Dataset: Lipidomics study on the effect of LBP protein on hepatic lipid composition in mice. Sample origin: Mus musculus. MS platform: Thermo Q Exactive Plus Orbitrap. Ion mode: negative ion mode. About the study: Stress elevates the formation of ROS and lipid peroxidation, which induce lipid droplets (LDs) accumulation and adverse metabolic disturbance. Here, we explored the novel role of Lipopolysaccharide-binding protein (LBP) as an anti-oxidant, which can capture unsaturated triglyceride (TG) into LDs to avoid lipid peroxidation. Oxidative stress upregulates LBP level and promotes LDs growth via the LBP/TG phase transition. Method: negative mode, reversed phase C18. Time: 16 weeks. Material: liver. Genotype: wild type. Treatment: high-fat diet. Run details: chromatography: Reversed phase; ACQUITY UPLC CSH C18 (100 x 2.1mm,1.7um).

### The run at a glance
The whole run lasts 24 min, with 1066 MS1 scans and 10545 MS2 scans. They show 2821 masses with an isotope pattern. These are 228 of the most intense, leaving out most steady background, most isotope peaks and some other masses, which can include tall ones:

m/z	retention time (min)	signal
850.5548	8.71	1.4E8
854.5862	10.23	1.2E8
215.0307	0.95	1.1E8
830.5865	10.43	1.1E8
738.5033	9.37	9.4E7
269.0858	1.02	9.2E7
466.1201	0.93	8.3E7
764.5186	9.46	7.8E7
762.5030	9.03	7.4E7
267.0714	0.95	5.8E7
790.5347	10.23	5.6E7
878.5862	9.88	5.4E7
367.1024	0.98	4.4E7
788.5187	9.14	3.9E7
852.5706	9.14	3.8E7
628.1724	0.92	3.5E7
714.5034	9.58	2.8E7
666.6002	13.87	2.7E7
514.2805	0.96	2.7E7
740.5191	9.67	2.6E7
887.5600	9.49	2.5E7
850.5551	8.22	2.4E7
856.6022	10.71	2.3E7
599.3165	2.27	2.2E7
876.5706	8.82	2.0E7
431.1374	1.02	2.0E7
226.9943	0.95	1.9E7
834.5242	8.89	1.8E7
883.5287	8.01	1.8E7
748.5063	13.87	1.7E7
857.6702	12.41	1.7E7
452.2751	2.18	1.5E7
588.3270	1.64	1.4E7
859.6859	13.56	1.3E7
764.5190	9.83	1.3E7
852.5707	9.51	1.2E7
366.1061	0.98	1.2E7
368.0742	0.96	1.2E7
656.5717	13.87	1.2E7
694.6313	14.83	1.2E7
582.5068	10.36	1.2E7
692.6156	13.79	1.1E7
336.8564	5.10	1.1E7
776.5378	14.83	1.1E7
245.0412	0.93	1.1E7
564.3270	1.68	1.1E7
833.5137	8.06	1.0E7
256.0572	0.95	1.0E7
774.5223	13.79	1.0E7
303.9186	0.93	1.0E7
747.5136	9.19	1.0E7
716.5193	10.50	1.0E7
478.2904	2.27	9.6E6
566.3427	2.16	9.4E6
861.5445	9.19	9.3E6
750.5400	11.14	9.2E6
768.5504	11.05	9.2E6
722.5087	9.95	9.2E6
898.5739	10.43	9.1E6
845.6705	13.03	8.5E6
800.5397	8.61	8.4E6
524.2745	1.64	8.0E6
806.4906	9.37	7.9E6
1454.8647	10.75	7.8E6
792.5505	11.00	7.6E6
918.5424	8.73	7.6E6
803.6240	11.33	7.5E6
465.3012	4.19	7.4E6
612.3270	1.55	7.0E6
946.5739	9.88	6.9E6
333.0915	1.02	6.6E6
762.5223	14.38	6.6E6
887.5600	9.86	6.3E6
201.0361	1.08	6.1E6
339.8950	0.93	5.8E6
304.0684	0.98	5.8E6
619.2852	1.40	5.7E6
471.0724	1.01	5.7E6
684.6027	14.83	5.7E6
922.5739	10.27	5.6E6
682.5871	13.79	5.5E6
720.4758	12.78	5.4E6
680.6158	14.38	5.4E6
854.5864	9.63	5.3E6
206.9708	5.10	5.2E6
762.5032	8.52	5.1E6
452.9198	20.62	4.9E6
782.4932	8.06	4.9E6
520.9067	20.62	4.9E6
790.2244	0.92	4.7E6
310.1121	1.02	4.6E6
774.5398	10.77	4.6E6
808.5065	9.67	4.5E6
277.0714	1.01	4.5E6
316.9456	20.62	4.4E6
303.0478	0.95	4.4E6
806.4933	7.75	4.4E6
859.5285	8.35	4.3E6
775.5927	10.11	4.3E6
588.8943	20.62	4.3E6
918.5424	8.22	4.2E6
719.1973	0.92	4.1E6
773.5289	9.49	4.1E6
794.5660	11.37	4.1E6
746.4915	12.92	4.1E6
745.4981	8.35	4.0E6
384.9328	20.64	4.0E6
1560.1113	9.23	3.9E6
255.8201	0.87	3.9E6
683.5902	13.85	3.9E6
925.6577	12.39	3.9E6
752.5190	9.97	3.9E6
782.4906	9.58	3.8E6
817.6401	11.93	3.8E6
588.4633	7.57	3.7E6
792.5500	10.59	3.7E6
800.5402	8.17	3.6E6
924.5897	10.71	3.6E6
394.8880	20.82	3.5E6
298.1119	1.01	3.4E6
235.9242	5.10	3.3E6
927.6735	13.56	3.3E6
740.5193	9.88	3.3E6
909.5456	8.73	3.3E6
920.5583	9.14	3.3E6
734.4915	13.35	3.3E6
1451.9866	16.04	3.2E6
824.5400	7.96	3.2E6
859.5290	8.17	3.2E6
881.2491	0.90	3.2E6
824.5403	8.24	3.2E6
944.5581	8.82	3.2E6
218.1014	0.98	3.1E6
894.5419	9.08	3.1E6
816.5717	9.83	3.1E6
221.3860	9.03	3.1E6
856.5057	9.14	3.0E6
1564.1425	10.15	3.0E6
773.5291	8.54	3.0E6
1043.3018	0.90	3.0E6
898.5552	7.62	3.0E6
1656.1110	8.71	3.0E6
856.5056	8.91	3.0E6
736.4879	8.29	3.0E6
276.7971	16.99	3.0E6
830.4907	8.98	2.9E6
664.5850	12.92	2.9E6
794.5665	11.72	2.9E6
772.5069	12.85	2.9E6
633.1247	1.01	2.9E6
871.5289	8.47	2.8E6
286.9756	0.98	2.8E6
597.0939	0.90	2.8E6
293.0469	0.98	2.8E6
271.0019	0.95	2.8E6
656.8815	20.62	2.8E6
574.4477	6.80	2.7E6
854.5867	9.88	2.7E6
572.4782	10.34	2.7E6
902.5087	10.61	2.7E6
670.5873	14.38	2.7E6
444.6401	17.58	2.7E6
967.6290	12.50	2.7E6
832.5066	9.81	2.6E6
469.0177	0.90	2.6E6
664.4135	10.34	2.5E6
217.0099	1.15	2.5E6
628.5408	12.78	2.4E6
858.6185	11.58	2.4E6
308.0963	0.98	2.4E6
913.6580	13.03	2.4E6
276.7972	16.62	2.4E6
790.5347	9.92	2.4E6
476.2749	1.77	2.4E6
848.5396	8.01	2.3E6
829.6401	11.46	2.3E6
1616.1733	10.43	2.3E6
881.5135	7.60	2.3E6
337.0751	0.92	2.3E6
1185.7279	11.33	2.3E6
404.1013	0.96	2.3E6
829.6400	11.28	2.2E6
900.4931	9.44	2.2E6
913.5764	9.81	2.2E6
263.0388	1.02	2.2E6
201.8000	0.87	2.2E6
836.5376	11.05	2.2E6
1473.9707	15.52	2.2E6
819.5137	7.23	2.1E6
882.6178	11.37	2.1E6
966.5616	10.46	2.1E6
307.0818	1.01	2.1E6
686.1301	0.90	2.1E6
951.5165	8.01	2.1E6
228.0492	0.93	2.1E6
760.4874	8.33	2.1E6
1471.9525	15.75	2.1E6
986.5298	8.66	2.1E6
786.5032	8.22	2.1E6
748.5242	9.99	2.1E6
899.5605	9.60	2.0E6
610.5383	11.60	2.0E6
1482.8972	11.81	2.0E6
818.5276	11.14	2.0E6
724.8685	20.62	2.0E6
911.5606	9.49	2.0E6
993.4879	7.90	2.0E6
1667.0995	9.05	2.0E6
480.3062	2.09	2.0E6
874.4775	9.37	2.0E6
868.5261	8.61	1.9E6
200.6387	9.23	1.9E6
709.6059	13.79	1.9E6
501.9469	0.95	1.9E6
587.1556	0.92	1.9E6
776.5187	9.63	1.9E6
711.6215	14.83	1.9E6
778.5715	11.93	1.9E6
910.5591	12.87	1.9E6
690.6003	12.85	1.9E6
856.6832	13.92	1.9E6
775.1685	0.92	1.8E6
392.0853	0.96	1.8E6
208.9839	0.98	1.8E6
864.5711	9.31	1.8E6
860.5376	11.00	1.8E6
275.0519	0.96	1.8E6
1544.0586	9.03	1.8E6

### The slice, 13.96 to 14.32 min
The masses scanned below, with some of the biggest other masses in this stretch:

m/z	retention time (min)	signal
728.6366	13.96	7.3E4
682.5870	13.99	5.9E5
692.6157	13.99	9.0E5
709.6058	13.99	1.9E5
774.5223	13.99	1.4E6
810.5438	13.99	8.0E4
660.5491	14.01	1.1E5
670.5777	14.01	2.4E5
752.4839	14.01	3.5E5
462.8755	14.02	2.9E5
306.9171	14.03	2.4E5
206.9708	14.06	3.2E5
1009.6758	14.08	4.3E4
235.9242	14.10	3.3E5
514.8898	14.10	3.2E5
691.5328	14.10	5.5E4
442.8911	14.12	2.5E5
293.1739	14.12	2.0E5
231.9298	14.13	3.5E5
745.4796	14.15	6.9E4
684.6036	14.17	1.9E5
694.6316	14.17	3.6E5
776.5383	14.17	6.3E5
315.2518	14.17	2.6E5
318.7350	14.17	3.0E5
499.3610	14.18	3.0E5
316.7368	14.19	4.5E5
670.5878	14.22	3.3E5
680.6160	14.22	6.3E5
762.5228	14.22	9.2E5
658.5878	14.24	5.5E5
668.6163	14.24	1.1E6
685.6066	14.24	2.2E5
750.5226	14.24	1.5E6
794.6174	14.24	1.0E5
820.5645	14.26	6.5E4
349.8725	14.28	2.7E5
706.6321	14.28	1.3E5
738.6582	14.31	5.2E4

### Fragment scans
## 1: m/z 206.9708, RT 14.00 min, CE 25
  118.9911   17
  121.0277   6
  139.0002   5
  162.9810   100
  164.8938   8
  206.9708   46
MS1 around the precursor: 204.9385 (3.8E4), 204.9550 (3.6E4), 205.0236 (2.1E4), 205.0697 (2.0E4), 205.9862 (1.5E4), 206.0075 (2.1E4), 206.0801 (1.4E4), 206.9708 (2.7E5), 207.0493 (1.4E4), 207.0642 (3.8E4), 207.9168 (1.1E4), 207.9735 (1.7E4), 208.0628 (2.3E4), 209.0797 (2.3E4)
Reads as inorganic or metal-containing ion. A better scan would help confirm this.

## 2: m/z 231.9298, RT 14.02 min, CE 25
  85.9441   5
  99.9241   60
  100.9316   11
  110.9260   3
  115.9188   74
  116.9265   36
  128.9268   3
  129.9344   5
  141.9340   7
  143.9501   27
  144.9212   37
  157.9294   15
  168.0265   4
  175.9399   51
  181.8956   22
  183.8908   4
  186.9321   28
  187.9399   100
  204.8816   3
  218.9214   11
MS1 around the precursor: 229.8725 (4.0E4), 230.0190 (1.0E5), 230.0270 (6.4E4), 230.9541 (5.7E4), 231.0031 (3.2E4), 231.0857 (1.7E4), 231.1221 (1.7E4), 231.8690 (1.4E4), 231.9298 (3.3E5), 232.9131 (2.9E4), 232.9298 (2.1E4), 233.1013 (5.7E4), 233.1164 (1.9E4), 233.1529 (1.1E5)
Reads as inorganic or metal-containing ion.

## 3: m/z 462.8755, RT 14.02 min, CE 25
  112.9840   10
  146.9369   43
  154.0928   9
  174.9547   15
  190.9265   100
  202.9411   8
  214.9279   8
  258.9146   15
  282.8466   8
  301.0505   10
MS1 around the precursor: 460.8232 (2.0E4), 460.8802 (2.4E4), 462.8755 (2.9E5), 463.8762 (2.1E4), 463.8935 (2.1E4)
Reads as inorganic or metal-containing ion.

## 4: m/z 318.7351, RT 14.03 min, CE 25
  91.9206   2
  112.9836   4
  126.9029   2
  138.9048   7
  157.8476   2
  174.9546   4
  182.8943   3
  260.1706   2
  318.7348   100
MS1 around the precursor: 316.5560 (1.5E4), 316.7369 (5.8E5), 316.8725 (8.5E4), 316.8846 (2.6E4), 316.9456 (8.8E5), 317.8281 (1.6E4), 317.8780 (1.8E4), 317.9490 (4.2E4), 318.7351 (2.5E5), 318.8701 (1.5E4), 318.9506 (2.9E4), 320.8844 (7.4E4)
Reads as inorganic or metal-containing ion.

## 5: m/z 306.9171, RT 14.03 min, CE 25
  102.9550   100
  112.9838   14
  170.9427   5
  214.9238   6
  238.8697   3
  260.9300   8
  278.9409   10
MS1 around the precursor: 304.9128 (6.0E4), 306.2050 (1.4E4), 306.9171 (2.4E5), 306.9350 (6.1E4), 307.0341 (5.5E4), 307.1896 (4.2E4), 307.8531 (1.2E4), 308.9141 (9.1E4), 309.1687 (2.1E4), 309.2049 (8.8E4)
Reads as inorganic or metal-containing ion.

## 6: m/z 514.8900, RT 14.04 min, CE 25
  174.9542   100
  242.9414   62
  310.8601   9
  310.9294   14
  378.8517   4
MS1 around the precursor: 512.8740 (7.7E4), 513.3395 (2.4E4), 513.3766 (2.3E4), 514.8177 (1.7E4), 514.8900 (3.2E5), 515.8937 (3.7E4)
Reads as inorganic or metal-containing ion.

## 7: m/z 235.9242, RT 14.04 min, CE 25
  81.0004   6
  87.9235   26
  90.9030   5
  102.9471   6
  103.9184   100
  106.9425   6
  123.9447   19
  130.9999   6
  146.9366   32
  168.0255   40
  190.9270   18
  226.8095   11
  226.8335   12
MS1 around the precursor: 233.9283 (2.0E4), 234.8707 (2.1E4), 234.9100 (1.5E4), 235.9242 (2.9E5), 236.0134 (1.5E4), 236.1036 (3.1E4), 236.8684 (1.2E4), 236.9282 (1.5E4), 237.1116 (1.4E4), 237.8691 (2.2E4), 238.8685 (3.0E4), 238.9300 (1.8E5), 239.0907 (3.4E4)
Reads as inorganic or metal-containing ion.

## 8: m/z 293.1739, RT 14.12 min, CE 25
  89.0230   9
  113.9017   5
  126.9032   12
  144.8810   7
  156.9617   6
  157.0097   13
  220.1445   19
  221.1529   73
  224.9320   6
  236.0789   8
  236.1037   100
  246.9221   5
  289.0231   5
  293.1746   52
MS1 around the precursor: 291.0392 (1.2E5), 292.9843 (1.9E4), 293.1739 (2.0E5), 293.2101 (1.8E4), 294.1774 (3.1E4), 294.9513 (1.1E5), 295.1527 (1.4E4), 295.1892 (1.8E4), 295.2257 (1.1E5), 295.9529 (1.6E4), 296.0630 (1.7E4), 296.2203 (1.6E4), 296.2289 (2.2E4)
Ion C17H25O4-, likely [M-H]- of C17H26O4; structure open.
Fragment ions:
- m/z 89.0230 C3H5O3-
- m/z 220.1445 C14H20O2-•
- m/z 221.1529 C14H21O2-
- m/z 236.1037 C13H16O4-•
- m/z 293.1746 C17H25O4- (precursor)
Candidates for C17H26O4 [M-H]-, with the chance of each:
- CC(C)(C)C1=CC(O)(CCC(=O)O)C=C(C(C)(C)C)C1=O: 35%
- CCOC(=O)C1=CC(O)(C(C)(C)C)C(=O)C(C(C)(C)C)=C1: 4%
- (3,5-ditert-butyl-4-hydroxyphenyl) 3-hydroxypropanoate, CC(C)(C)c1cc(OC(=O)CCO)cc(C(C)(C)C)c1O: 4%
- not listed: 57%

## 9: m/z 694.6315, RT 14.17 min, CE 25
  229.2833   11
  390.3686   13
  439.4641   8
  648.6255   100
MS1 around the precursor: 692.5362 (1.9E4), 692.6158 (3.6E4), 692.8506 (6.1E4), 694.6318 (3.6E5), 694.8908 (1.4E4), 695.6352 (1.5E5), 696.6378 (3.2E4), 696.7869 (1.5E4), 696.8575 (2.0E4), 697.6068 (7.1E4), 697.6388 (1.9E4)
Ion formula C43H84NO5-; adduct and structure open. Class: Sphingolipids.
Fragment ions:
- m/z 648.6255 C42H82NO3-

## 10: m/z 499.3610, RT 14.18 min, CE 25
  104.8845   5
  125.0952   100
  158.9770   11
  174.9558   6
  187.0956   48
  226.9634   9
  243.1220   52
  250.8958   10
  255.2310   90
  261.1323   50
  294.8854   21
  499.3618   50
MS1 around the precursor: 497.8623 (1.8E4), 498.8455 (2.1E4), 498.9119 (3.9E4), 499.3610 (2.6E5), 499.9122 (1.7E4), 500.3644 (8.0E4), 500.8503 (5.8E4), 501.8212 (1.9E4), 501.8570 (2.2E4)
Ion formula C28H51O7-; adduct and structure open. Class: Glycerolipids.
Fragment ions:
- m/z 125.0952 C8H13O-
- m/z 187.0956 C9H15O4-
- m/z 243.1220 C12H19O5-
- m/z 255.2310 C16H31O2-
- m/z 261.1323 C12H21O6-
- m/z 499.3618 C28H51O7- (precursor)

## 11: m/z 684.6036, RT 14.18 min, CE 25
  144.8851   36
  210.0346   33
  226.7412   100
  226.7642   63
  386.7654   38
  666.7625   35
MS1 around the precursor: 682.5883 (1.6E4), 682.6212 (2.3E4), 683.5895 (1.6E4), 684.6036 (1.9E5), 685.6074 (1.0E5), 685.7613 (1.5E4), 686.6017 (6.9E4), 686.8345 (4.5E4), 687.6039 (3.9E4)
Reads as inorganic or metal-containing ion.

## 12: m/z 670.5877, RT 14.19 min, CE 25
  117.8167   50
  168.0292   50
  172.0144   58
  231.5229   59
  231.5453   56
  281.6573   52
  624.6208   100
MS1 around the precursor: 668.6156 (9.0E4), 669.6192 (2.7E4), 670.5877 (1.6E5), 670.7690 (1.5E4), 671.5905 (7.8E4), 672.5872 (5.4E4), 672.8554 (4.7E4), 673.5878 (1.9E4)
Best ion formula, uncertain: C41H81ClNO3-. Another ion of the same compound would help confirm this. Some main peaks are unassigned, so the spectrum may be mixed.

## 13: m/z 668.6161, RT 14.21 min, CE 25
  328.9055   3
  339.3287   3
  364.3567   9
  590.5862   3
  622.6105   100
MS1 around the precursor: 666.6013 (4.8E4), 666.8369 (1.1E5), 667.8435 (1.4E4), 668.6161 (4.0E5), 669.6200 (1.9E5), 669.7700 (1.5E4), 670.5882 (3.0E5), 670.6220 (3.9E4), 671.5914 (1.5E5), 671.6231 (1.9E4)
Ion formula C41H82NO5-; adduct and structure open. Class: Sphingolipids.
Fragment ions:
- m/z 364.3567 C24H46NO-
- m/z 622.6105 C40H80NO3-

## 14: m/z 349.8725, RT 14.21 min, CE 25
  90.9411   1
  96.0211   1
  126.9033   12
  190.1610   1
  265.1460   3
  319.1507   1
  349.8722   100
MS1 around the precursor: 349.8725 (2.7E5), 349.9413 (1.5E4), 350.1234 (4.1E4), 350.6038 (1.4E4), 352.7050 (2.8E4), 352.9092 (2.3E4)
Reads as inorganic or metal-containing ion. A better scan would help confirm this.

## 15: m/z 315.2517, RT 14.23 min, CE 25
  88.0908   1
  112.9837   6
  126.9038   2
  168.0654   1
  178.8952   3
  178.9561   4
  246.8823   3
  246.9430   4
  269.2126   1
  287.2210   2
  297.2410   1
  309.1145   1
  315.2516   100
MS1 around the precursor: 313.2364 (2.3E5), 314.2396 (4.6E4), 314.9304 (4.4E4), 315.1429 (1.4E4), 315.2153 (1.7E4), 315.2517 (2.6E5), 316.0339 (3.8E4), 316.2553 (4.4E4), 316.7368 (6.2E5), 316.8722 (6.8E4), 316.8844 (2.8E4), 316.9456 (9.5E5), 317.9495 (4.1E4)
Mass differences fit H2O to 297.2410, C2H4 to 287.2210. Formula: undetermined. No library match.

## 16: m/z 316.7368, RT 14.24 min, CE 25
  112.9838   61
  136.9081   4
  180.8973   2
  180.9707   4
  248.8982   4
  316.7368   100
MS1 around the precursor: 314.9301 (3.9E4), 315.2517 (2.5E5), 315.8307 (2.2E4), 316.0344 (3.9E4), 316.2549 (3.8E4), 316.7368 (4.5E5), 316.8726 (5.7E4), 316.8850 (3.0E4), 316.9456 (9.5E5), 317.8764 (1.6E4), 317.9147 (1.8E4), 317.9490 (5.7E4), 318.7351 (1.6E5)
Reads as inorganic or metal-containing ion. The spectrum may be mixed.

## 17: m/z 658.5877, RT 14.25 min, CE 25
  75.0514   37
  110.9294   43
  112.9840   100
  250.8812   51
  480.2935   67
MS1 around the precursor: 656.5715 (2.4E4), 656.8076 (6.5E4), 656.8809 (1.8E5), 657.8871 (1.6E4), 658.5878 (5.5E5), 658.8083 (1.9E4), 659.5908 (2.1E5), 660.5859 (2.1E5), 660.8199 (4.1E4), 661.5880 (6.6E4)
Comes out with scan 13, and together they fit one molecule, C40H81NO3, as [M+HCOO]- there and [M+Cl]- here. From this scan alone: Reads as inorganic or metal-containing ion.

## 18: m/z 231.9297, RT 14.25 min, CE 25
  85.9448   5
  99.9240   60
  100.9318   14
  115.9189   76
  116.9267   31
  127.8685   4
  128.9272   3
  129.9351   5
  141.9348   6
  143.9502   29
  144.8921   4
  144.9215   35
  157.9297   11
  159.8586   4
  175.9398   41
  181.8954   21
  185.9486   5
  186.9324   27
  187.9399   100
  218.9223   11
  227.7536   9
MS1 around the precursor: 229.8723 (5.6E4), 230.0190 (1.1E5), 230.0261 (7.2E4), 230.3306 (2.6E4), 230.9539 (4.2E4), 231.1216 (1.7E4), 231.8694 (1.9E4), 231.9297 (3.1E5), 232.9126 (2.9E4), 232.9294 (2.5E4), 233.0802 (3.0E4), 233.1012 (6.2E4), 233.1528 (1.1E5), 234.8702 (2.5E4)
Reads as inorganic or metal-containing ion.

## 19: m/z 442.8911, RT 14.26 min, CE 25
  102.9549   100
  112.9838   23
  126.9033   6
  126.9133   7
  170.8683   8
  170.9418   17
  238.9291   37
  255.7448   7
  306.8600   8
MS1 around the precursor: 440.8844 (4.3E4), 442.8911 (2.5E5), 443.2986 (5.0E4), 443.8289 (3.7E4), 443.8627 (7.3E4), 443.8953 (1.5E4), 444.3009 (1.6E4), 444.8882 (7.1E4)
Reads as inorganic or metal-containing ion.

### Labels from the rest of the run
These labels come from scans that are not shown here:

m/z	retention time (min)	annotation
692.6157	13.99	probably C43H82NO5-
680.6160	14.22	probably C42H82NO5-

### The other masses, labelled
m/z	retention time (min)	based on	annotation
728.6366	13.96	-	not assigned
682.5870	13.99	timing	probably [M+Cl]- of the molecule that gives 692.6157 (C42H81NO3)
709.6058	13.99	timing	probably [M+NO3]- of the molecule that gives 692.6157 (C42H81NO3)
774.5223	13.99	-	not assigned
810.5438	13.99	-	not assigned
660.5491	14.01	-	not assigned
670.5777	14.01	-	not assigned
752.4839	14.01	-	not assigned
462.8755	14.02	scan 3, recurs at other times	probably an inorganic or metal-containing ion (perhaps background, or a peak's tail)
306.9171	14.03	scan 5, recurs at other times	probably an inorganic or metal-containing ion (perhaps background, or a peak's tail)
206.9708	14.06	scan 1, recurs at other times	probably an inorganic or metal-containing ion (perhaps background, or a peak's tail)
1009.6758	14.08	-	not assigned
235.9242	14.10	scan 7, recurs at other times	probably an inorganic or metal-containing ion (perhaps background, or a peak's tail)
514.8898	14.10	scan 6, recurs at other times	probably an inorganic or metal-containing ion (perhaps background, or a peak's tail)
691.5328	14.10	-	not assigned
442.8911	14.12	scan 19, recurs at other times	probably an inorganic or metal-containing ion (perhaps background, or a peak's tail)
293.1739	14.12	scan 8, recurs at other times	probably C17H26O4 [M-H]- (perhaps background, or a peak's tail)
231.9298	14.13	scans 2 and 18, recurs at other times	probably an inorganic or metal-containing ion (perhaps background, or a peak's tail)
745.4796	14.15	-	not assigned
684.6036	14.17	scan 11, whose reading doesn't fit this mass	not assigned
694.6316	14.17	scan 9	C43H84NO5-
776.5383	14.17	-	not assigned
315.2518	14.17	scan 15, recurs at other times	not assigned (perhaps background, or a peak's tail)
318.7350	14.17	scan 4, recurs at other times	probably an inorganic or metal-containing ion (perhaps background, or a peak's tail)
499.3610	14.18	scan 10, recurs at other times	C28H51O7- (perhaps background, or a peak's tail)
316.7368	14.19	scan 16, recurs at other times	probably an inorganic or metal-containing ion (perhaps background, or a peak's tail)
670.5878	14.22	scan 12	tentatively C41H81ClNO3- (the spectrum may be mixed)
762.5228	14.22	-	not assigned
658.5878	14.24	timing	probably [M+Cl]- of the molecule that gives 668.6163 (C40H81NO3)
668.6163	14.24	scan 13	C41H82NO5-, which with 658.5878 and 685.6066 fits [M+HCOO]- of C40H81NO3
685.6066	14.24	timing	probably [M+NO3]- of the molecule that gives 668.6163 (C40H81NO3)
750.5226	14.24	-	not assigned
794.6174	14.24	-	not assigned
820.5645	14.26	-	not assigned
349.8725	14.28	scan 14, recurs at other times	probably an inorganic or metal-containing ion (perhaps background, or a peak's tail)
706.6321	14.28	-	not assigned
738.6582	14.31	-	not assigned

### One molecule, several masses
- At 13.99 min, 3 masses probably come from one molecule, C42H81NO3: 692.6157 [M+HCOO]-, 682.5870 [M+Cl]- and 709.6058 [M+NO3]-.
- At 14.24 min, 3 masses probably come from one molecule, C40H81NO3: 668.6163 [M+HCOO]-, 658.5878 [M+Cl]- and 685.6066 [M+NO3]-.